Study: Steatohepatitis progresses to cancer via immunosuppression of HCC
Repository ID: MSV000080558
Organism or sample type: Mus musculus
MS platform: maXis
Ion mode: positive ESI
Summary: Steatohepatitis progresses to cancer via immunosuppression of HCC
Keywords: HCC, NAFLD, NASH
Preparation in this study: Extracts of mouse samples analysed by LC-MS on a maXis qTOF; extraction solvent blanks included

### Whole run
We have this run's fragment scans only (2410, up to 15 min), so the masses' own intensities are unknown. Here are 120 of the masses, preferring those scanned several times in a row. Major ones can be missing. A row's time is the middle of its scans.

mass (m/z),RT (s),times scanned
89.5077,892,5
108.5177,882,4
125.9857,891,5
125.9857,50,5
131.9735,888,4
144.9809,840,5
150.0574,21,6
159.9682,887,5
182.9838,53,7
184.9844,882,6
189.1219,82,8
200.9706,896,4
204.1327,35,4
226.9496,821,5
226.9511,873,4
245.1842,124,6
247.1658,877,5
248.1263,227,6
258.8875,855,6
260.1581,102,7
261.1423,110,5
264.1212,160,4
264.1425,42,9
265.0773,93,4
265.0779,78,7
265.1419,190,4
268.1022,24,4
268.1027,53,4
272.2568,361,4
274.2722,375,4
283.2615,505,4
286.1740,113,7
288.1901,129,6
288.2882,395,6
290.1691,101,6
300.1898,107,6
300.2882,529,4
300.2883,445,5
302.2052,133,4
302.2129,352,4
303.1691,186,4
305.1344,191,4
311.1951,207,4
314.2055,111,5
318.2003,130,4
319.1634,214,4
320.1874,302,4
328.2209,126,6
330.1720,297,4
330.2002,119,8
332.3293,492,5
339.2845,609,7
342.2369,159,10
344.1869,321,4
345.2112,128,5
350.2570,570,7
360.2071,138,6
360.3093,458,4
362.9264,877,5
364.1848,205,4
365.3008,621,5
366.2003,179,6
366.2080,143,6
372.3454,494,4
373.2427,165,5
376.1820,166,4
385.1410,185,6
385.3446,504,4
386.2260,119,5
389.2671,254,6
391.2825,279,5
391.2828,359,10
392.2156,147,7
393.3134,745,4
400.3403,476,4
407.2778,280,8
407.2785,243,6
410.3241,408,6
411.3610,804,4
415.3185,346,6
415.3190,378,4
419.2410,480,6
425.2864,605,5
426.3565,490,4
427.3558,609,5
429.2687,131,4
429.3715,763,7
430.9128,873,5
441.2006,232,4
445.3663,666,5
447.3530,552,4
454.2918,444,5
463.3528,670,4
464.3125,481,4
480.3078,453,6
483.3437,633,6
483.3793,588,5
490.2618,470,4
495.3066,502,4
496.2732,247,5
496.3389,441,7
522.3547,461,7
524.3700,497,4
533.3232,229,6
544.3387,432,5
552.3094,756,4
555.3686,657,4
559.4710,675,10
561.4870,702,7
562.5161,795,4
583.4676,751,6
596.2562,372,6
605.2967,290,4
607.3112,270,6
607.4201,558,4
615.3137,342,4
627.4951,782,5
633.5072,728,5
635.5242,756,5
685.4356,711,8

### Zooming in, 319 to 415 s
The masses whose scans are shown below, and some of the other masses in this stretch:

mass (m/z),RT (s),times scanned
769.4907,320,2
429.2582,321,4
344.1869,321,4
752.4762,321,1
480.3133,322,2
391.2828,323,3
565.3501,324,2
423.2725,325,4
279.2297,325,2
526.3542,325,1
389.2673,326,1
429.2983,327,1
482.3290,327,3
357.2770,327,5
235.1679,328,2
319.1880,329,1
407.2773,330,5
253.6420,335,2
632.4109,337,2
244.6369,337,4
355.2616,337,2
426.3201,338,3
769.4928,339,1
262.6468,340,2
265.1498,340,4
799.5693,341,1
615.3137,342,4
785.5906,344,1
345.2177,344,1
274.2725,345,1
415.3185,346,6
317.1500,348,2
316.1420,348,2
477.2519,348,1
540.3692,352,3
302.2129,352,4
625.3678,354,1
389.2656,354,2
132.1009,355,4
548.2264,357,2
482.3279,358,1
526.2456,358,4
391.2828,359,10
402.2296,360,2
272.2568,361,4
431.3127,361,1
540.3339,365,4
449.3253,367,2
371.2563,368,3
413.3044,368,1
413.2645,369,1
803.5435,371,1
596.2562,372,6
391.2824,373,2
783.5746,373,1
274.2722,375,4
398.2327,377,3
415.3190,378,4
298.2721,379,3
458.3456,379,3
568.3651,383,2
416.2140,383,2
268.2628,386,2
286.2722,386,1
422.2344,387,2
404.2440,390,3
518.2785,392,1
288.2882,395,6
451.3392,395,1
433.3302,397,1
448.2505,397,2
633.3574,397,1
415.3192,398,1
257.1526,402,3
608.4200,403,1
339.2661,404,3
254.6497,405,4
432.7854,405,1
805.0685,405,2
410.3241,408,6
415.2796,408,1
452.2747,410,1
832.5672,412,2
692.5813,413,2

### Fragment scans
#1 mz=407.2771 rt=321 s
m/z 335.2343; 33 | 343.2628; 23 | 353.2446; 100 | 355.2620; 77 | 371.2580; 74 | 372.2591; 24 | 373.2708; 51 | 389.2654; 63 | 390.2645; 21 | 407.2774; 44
The ion is C24H39O5+. (p = 1.00). Class: Steroids and steroid derivatives.
Peak assignments: m/z 407.2774 C24H39O5+ (precursor) | m/z 389.2654 C24H37O4+ loss of H2O | m/z 371.2580 C24H35O3+ loss of 2 H2O | m/z 353.2446 C24H33O2+ loss of 3 H2O | m/z 343.2628 C23H35O2+ loss of CH2O2 + H2O | m/z 335.2343 C24H31O+

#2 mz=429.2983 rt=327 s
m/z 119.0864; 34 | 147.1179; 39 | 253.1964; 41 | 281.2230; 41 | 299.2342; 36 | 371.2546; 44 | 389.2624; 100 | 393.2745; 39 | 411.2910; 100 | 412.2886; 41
Ion formula probably C27H41O4+. (p = 0.82).
Peak assignments: m/z 411.2910 C27H39O3+ loss of H2O | m/z 393.2745 C27H37O2+ loss of 2 H2O | m/z 389.2624 C24H37O4+ loss of C3H4 | m/z 371.2546 C24H35O3+ loss of C3H6O | m/z 299.2342 C21H31O+ loss of C6H10O3 | m/z 281.2230 C21H29+ loss of C6H12O4 | m/z 119.0864 C9H11+

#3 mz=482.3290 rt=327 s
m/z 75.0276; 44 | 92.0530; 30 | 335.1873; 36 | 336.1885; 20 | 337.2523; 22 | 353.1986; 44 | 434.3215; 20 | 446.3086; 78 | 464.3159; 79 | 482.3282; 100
C27H48NO4S+; most likely C27H47NO4S as [M+H]+. No structure assigned. (p = 0.93). Class: Steroids and steroid derivatives.
Peak assignments: m/z 482.3282 C27H48NO4S+ (precursor) | m/z 464.3159 C27H46NO3S+ loss of H2O | m/z 446.3086 C27H44NO2S+ loss of 2 H2O | m/z 434.3215 C26H44NO4+ loss of CH4S | m/z 92.0530 C3H10NS+
Possible structures for C27H47NO4S [M+H]+ (probability): CSCCNC(=O)CCC(C)C1CCC2C3C(O)C(O)C4CC(O)CCC4(C)C3CCC12C 0.26 | CSCCNC(=O)CCC(C)C1CCC2C3C(O)CC4CC(O)CCC4(C)C3CC(O)C12C 0.11 | CSCCNC1CCC2(C)C(C1)CC(O)C1C2CC(O)C2(C)C(C(C)CCC(=O)O)CCC12 0.07 | other 0.56

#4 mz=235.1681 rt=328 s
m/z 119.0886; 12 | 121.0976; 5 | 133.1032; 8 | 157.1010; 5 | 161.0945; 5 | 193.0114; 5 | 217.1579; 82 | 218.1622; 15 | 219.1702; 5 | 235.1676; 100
C15H23O2+; most likely C15H22O2 as [M+H]+. No structure assigned. A better scan would help confirm this. (p = 0.84).
Peak assignments: m/z 235.1676 C15H23O2+ (precursor) | m/z 217.1579 C15H21O+ loss of H2O | m/z 161.0945 C11H13O+ loss of C4H10O | m/z 157.1010 C12H13+

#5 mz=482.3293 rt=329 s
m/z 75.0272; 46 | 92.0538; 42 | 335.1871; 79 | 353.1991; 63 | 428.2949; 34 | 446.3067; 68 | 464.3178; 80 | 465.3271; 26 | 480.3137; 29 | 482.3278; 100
C27H48NO4S+; most likely C27H47NO4S as [M+H]+. No structure assigned. (p = 0.95). Class: Steroids and steroid derivatives.
Peak assignments: m/z 482.3278 C27H48NO4S+ (precursor) | m/z 464.3178 C27H46NO3S+ loss of H2O | m/z 446.3067 C27H44NO2S+ loss of 2 H2O | m/z 428.2949 C27H42NOS+ loss of 3 H2O | m/z 92.0538 C3H10NS+ | m/z 75.0272 C3H7S+
Possible structures for C27H47NO4S [M+H]+ (probability): CSCCNC(=O)CCC(C)C1CCC2C3C(O)C(O)C4CC(O)CCC4(C)C3CCC12C 0.26 | CSCCNC(=O)CCC(C)C1CCC2C3C(O)CC4CC(O)CCC4(C)C3CC(O)C12C 0.11 | CSCCNC1CCC2(C)C(C1)CC(O)C1C2CC(O)C2(C)C(C(C)CCC(=O)O)CCC12 0.07 | other 0.56

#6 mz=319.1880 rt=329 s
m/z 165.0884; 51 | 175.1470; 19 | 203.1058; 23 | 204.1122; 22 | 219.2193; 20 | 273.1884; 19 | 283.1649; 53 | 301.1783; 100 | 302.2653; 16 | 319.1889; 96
C19H27O4+; most likely C19H26O4 as [M+H]+. No structure assigned. A better scan would help confirm this. (p = 0.73).
Peak assignments: m/z 319.1889 C19H27O4+ (precursor) | m/z 301.1783 C19H25O3+ loss of H2O | m/z 283.1649 C19H23O2+ loss of 2 H2O | m/z 203.1058 C13H15O2+ loss of C6H12O2 | m/z 175.1470 C13H19+ loss of C6H8O4 | m/z 165.0884 C10H13O2+ loss of C9H14O2

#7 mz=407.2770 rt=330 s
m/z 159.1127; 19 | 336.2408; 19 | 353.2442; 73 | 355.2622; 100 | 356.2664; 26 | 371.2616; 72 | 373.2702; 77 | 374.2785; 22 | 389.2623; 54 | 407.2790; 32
Ion formula probably C24H39O5+.

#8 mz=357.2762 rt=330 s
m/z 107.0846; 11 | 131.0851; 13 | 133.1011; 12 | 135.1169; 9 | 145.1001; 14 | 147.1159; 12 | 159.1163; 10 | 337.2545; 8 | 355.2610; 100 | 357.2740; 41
The ion is C24H37O2+. A better scan would help confirm this.

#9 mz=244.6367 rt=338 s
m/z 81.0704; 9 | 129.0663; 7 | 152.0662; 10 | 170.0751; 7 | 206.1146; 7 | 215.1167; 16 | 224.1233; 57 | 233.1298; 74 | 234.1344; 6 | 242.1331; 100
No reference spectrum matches. No formula scored well.

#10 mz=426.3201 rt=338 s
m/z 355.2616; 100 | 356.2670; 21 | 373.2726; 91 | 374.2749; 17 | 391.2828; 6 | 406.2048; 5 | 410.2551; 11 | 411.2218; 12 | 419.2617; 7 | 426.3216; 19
Level 3: C24H40O5 | [M+NH4]+ | cholic acid or isomer | CC(CCC(=O)O)C1CCC2C3C(O)CC4CC(O)CCC4(C)C3CC(O)C12C. Compound class: Lipids and lipid-like molecules / Steroids and steroid derivatives.
Peak assignments: m/z 426.3216 C24H44NO5+ (precursor) | m/z 391.2828 C24H39O4+ loss of H2O + NH3 | m/z 373.2726 C24H37O3+ loss of 2 H2O + NH3 | m/z 355.2616 C24H35O2+

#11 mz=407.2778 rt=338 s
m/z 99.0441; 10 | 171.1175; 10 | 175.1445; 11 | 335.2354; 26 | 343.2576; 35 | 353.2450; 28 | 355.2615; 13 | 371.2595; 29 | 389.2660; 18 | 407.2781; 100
The ion is C24H39O5+. (p = 0.93).
Peak assignments: m/z 407.2781 C24H39O5+ (precursor) | m/z 389.2660 C24H37O4+ loss of H2O | m/z 371.2595 C24H35O3+ loss of 2 H2O | m/z 353.2450 C24H33O2+ loss of 3 H2O | m/z 343.2576 C23H35O2+ loss of CH2O2 + H2O | m/z 335.2354 C24H31O+ | m/z 171.1175 C13H15+ | m/z 99.0441 C5H7O2+

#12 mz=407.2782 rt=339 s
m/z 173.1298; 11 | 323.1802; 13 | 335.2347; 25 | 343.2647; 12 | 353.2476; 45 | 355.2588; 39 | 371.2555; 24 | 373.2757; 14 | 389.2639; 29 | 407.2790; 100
The ion is C24H39O5+. (p = 1.00). Class: Steroids and steroid derivatives.
Peak assignments: m/z 407.2790 C24H39O5+ (precursor) | m/z 389.2639 C24H37O4+ loss of H2O | m/z 371.2555 C24H35O3+ loss of 2 H2O | m/z 353.2476 C24H33O2+ loss of 3 H2O | m/z 343.2647 C23H35O2+ loss of CH2O2 + H2O | m/z 335.2347 C24H31O+ | m/z 323.1802 C18H27O5+ loss of C6H12 | m/z 173.1298 C13H17+

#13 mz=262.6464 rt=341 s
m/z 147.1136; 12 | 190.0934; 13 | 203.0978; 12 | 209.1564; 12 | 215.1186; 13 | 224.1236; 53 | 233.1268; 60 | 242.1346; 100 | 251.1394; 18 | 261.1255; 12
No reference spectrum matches. No formula scored well.

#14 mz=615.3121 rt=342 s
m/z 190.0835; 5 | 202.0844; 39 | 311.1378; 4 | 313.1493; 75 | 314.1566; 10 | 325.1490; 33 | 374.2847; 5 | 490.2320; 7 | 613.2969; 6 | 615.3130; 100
C33H44N4NaO6+; most likely C33H44N4O6 as [M+Na]+. No structure assigned. (p = 0.89). Class: Tetrapyrroles and derivatives.
Possible structures for C33H44N4O6 [M+Na]+ (probability): CCC1=C(C)C(Cc2[nH]c(Cc3[nH]c(CC4NC(=O)C(CC)=C4C)c(C)c3CCC(=O)O)c(CCC(=O)O)c2C)NC1=O 0.27 | Urobilinogen, CCC1=C(C)C(Cc2[nH]c(Cc3[nH]c(CC4NC(=O)C(C)=C4CC)c(C)c3CCC(=O)O)c(CCC(=O)O)c2C)NC1=O 0.26 | other 0.47

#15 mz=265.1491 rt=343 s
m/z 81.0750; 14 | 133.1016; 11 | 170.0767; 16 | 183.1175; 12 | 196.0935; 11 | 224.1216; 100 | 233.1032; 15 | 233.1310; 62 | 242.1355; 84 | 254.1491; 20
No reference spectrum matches. No formula scored well.

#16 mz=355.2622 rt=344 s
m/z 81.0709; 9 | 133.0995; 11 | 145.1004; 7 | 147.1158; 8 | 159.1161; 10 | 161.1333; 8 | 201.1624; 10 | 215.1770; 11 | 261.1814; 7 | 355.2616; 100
The ion is C24H35O2+. (p = 0.98). Class: Steroids and steroid derivatives. Possibly formed in the source.
Peak assignments: m/z 355.2616 C24H35O2+ (precursor) | m/z 261.1814 C17H25O2+ loss of C7H10 | m/z 215.1770 C16H23+ loss of C8H12O2 | m/z 201.1624 C15H21+ loss of C9H14O2 | m/z 159.1161 C12H15+ loss of C12H20O2 | m/z 147.1158 C11H15+ | m/z 145.1004 C11H13+ | m/z 133.0995 C10H13+ | m/z 81.0709 C6H9+

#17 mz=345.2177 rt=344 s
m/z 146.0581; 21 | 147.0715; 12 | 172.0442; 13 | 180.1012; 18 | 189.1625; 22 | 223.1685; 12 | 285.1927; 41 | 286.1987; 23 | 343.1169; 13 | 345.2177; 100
The ion is C20H29N2O3+. A better scan would help confirm this.

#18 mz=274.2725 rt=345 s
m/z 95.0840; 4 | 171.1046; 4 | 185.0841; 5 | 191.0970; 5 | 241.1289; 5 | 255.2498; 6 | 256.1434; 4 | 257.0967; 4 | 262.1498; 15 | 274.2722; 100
Ion formula probably C16H36NO2+. A better scan would help confirm this.

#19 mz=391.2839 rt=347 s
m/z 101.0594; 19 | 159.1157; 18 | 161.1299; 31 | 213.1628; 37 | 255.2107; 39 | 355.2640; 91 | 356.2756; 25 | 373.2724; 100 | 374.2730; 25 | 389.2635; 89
Ion formula probably C24H39O4+. (p = 0.86). Class: Steroids and steroid derivatives. Possibly formed in the source.
Peak assignments: m/z 373.2724 C24H37O3+ loss of H2O | m/z 355.2640 C24H35O2+ loss of 2 H2O | m/z 255.2107 C19H27+ loss of C5H12O4 | m/z 213.1628 C16H21+ loss of C8H18O4 | m/z 161.1299 C12H17+ | m/z 159.1157 C12H15+ | m/z 101.0594 C5H9O2+

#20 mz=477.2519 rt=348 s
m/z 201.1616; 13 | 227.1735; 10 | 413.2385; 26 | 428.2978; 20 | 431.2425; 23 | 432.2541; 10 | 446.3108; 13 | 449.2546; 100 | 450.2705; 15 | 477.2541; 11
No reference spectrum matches. No formula scored well. Precursor loses CO to 449.2546, CH2O2 to 431.2425.

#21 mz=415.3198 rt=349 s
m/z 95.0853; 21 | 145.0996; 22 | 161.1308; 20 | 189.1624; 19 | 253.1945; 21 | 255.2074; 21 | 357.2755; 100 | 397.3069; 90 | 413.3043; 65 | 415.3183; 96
Ion formula probably C27H43O3+. (p = 0.89). Class: Steroids and steroid derivatives.
Peak assignments: m/z 415.3183 C27H43O3+ (precursor) | m/z 397.3069 C27H41O2+ loss of H2O | m/z 357.2755 C24H37O2+ loss of C3H6O | m/z 255.2074 C19H27+ loss of C8H16O3 | m/z 253.1945 C19H25+ loss of C8H18O3 | m/z 189.1624 C14H21+ | m/z 161.1308 C12H17+ | m/z 145.0996 C11H13+ | m/z 95.0853 C7H11+

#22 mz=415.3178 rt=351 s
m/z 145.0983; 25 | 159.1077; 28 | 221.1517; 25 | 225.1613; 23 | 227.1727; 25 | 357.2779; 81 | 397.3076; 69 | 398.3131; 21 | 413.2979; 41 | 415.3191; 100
The ion is C27H43O3+. A better scan would help confirm this.

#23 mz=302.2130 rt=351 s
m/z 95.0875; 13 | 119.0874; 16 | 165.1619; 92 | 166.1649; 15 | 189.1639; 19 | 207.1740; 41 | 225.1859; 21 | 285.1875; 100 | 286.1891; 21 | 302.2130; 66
The ion is C16H32NO2S+. (p = 0.97).
Peak assignments: m/z 302.2130 C16H32NO2S+ (precursor) | m/z 285.1875 C16H29O2S+ loss of NH3 | m/z 225.1859 C14H25O2+ loss of C2H7NS | m/z 207.1740 C14H23O+ | m/z 189.1639 C14H21+ | m/z 165.1619 C12H21+ loss of C4H11NO2S | m/z 119.0874 C6H15S+ loss of C10H17NO2

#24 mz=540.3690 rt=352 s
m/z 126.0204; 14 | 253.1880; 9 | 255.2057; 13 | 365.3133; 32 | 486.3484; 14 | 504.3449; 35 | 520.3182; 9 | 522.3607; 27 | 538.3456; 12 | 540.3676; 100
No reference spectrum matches. No formula scored well. Precursor loses 2 H2O to 504.3449.

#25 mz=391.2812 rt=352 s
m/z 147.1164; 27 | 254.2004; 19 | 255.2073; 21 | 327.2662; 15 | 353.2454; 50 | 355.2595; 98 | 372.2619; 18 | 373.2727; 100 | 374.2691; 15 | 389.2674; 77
The ion is C24H39O4+. (p = 1.00). Class: Steroids and steroid derivatives.
Peak assignments: m/z 373.2727 C24H37O3+ loss of H2O | m/z 355.2595 C24H35O2+ loss of 2 H2O | m/z 327.2662 C23H35O+ loss of CH2O2 + H2O | m/z 255.2073 C19H27+ loss of C5H12O4 | m/z 147.1164 C11H15+

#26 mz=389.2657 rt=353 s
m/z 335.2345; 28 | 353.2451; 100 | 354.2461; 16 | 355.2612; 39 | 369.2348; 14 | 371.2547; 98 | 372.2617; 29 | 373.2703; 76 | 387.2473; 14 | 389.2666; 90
The ion is C24H37O4+. (p = 1.00). Class: Steroids and steroid derivatives.
Peak assignments: m/z 389.2666 C24H37O4+ (precursor) | m/z 371.2547 C24H35O3+ loss of H2O | m/z 353.2451 C24H33O2+ loss of 2 H2O | m/z 335.2345 C24H31O+ loss of 3 H2O

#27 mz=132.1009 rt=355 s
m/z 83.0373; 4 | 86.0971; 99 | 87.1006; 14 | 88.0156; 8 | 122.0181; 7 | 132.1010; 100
C6H14NO2+; most likely C6H13NO2 as [M+H]+. No structure assigned. (p = 0.93). Class: Carboxylic acids and derivatives.
Peak assignments: m/z 132.1010 C6H14NO2+ (precursor) | m/z 86.0971 C5H12N+ loss of CH2O2
Possible structures for C6H13NO2 [M+H]+ (probability): Leucine, CC(C)CC(N)C(=O)O 0.38 | Isoleucine, CCC(C)C(N)C(=O)O 0.07 | other 0.55

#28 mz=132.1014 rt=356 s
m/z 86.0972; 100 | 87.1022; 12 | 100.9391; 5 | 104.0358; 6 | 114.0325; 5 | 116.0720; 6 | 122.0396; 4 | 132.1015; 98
C6H14NO2+; most likely C6H13NO2 as [M+H]+. No structure assigned. (p = 0.98). Class: Carboxylic acids and derivatives.
Peak assignments: m/z 132.1015 C6H14NO2+ (precursor) | m/z 86.0972 C5H12N+ loss of CH2O2
Possible structures for C6H13NO2 [M+H]+ (probability): Leucine, CC(C)CC(N)C(=O)O 0.21 | Isoleucine, CCC(C)C(N)C(=O)O 0.04 | other 0.75

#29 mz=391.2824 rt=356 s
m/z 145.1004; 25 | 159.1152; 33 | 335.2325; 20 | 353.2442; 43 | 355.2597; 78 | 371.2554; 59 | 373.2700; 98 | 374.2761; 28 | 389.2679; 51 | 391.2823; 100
The ion is C24H39O4+. (p = 1.00). Class: Steroids and steroid derivatives.
Peak assignments: m/z 391.2823 C24H39O4+ (precursor) | m/z 373.2700 C24H37O3+ loss of H2O | m/z 355.2597 C24H35O2+ loss of 2 H2O | m/z 159.1152 C12H15+ | m/z 145.1004 C11H13+

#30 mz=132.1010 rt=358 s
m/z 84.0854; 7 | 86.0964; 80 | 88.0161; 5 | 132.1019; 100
C6H14NO2+; most likely C6H13NO2 as [M+H]+. No structure assigned. (p = 0.94). Class: Carboxylic acids and derivatives.
Peak assignments: m/z 132.1019 C6H14NO2+ (precursor) | m/z 86.0964 C5H12N+ loss of CH2O2

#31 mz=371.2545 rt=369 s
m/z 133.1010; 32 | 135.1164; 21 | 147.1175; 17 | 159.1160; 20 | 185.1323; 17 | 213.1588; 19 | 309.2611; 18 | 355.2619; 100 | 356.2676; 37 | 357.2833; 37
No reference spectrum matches. No formula scored well. By mass alone: 135.1164 C10H15+, 133.1010 C10H13+.

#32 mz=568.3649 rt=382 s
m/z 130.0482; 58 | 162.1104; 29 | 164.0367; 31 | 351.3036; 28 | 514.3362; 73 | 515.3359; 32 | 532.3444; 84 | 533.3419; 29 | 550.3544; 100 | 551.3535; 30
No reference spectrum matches. No formula scored well. Precursor loses H2O to 550.3544, 2 H2O to 532.3444.

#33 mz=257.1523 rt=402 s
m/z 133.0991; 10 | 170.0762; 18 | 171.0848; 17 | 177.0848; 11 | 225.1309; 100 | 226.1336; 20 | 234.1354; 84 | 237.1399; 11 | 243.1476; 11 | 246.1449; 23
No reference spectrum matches. No formula scored well.

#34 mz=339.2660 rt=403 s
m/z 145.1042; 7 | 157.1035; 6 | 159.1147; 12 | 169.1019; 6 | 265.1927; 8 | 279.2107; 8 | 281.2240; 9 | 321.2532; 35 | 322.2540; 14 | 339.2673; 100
Ion formula probably C24H35O+. A better scan would help confirm this. (p = 0.80).
Peak assignments: m/z 339.2673 C24H35O+ (precursor) | m/z 321.2532 C24H33+ loss of H2O | m/z 281.2240 C21H29+ loss of C3H6O | m/z 279.2107 C21H27+ loss of C3H8O | m/z 265.1927 C20H25+ loss of C4H10O | m/z 169.1019 C13H13+ loss of C11H22O | m/z 159.1147 C12H15+ loss of C12H20O

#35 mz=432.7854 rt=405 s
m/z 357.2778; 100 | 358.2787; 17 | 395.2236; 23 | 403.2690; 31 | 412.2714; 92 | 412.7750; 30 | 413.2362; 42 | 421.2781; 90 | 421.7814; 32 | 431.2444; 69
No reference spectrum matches. No formula scored well. Precursor loses HF to 412.7750.

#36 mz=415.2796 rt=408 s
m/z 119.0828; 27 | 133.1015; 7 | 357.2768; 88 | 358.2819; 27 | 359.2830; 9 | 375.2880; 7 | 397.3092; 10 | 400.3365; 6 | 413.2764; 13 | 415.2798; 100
Ion formula probably C24H40NaO4+. (p = 0.88). Class: Steroids and steroid derivatives.
Peak assignments: m/z 415.2798 C24H40NaO4+ (precursor) | m/z 133.1015 C10H13+
Possible structures for C24H40O4 [M+Na]+ (probability): ChenoDeoxyCholic acid, CC(CCC(=O)O)C1CCC2C3C(O)CC4CC(O)CCC4(C)C3CCC12C 0.07 | Deoxycholic acid, CC(CCC(=O)O)C1CCC2C3CCC4CC(O)CCC4(C)C3CC(O)C12C 0.05 | other 0.88

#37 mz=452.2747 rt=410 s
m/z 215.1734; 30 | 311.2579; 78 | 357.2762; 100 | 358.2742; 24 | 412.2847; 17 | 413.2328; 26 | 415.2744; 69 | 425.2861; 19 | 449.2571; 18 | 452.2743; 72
Ion formula probably C21H43NO7P+. A better scan would help confirm this.

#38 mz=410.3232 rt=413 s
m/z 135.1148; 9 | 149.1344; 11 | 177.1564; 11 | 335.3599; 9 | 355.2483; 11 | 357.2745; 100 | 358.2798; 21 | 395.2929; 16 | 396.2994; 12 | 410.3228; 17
The ion is C24H44NO4+. A better scan would help confirm this. (p = 0.97).
Peak assignments: m/z 410.3228 C24H44NO4+ (precursor) | m/z 357.2745 C24H37O2+ loss of 2 H2O + NH3 | m/z 135.1148 C10H15+
Possible structures for C24H40O4 [M+NH4]+ (probability): Hyodeoxycholic acid, CC(CCC(=O)O)C1CCC2C3CC(O)C4CC(O)CCC4(C)C3CCC12C 0.09 | ChenoDeoxyCholic acid, CC(CCC(=O)O)C1CCC2C3C(O)CC4CC(O)CCC4(C)C3CCC12C 0.03 | Isodeoxycholic acid, CC(CCC(=O)O)C1CCC2C3C(O)CC4CCCCC4(C)C3CC(O)C12C 0.03 | other 0.85

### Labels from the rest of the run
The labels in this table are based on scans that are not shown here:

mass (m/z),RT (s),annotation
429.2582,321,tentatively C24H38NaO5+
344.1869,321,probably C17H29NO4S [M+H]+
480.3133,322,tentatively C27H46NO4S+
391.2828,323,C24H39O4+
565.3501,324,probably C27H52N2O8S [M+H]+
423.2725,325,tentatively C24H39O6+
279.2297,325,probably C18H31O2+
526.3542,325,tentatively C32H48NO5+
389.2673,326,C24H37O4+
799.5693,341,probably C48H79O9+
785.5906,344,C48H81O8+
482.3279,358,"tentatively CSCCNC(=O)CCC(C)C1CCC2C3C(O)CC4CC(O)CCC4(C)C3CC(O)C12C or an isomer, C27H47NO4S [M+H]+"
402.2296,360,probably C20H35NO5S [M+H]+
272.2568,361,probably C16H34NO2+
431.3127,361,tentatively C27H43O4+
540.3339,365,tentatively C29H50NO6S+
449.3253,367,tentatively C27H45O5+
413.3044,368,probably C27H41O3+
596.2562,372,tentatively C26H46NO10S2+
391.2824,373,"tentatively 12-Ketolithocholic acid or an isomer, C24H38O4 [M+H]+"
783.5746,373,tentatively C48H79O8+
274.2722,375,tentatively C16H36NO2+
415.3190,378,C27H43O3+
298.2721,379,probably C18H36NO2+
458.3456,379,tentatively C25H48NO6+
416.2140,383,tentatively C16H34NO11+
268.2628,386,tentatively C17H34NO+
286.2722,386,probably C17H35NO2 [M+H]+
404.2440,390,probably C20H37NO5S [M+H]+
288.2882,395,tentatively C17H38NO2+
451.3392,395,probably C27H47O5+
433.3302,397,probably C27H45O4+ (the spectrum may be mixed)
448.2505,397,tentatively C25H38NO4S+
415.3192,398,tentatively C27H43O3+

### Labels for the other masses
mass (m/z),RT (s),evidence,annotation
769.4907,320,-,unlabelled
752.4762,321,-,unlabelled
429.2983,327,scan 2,tentatively C27H41O4+
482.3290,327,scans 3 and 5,probably C27H47NO4S [M+H]+
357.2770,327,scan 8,probably C24H37O2+
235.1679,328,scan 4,probably C15H22O2 [M+H]+
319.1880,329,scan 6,probably C19H26O4 [M+H]+
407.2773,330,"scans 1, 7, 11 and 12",C24H39O5+
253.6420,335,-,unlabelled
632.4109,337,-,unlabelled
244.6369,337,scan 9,unlabelled
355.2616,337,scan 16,C24H35O2+
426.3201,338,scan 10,"tentatively cholic acid or an isomer, C24H40O5 [M+NH4]+"
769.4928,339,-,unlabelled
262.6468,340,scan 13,unlabelled
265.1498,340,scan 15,unlabelled
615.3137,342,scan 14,probably C33H44N4O6 [M+Na]+
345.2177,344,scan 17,probably C20H29N2O3+
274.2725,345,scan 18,tentatively C16H36NO2+
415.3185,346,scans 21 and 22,tentatively C27H43O3+
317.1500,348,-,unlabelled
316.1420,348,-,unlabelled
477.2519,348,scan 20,unlabelled
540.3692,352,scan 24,unlabelled
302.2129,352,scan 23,C16H32NO2S+
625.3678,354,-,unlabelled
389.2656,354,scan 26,C24H37O4+
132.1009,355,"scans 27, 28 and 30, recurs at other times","probably C6H13NO2 [M+H]+ (perhaps background, or a peak's tail)"
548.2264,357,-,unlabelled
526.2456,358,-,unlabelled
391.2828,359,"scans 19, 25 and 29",tentatively C24H39O4+
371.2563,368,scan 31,unlabelled
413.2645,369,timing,probably [M+Na]+ of the molecule that gives 391.2824 (tentatively 12-Ketolithocholic acid or an isomer)
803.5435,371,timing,probably [2M+Na]+ of the molecule that gives 391.2824 (tentatively 12-Ketolithocholic acid or an isomer)
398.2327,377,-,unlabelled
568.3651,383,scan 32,unlabelled
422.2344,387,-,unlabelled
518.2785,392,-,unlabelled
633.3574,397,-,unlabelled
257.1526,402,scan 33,unlabelled
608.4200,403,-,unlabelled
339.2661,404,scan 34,tentatively C24H35O+
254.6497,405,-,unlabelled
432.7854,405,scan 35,unlabelled
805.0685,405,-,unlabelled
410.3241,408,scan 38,probably C24H44NO4+
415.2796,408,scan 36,tentatively C24H40NaO4+
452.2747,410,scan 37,tentatively C21H43NO7P+
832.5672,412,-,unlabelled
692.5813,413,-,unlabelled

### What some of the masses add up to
- At 373 s, 3 masses probably come from one molecule, tentatively 12-Ketolithocholic acid or an isomer (C24H38O4): 391.2824 [M+H]+, 413.2645 [M+Na]+ and 803.5435 [2M+Na]+.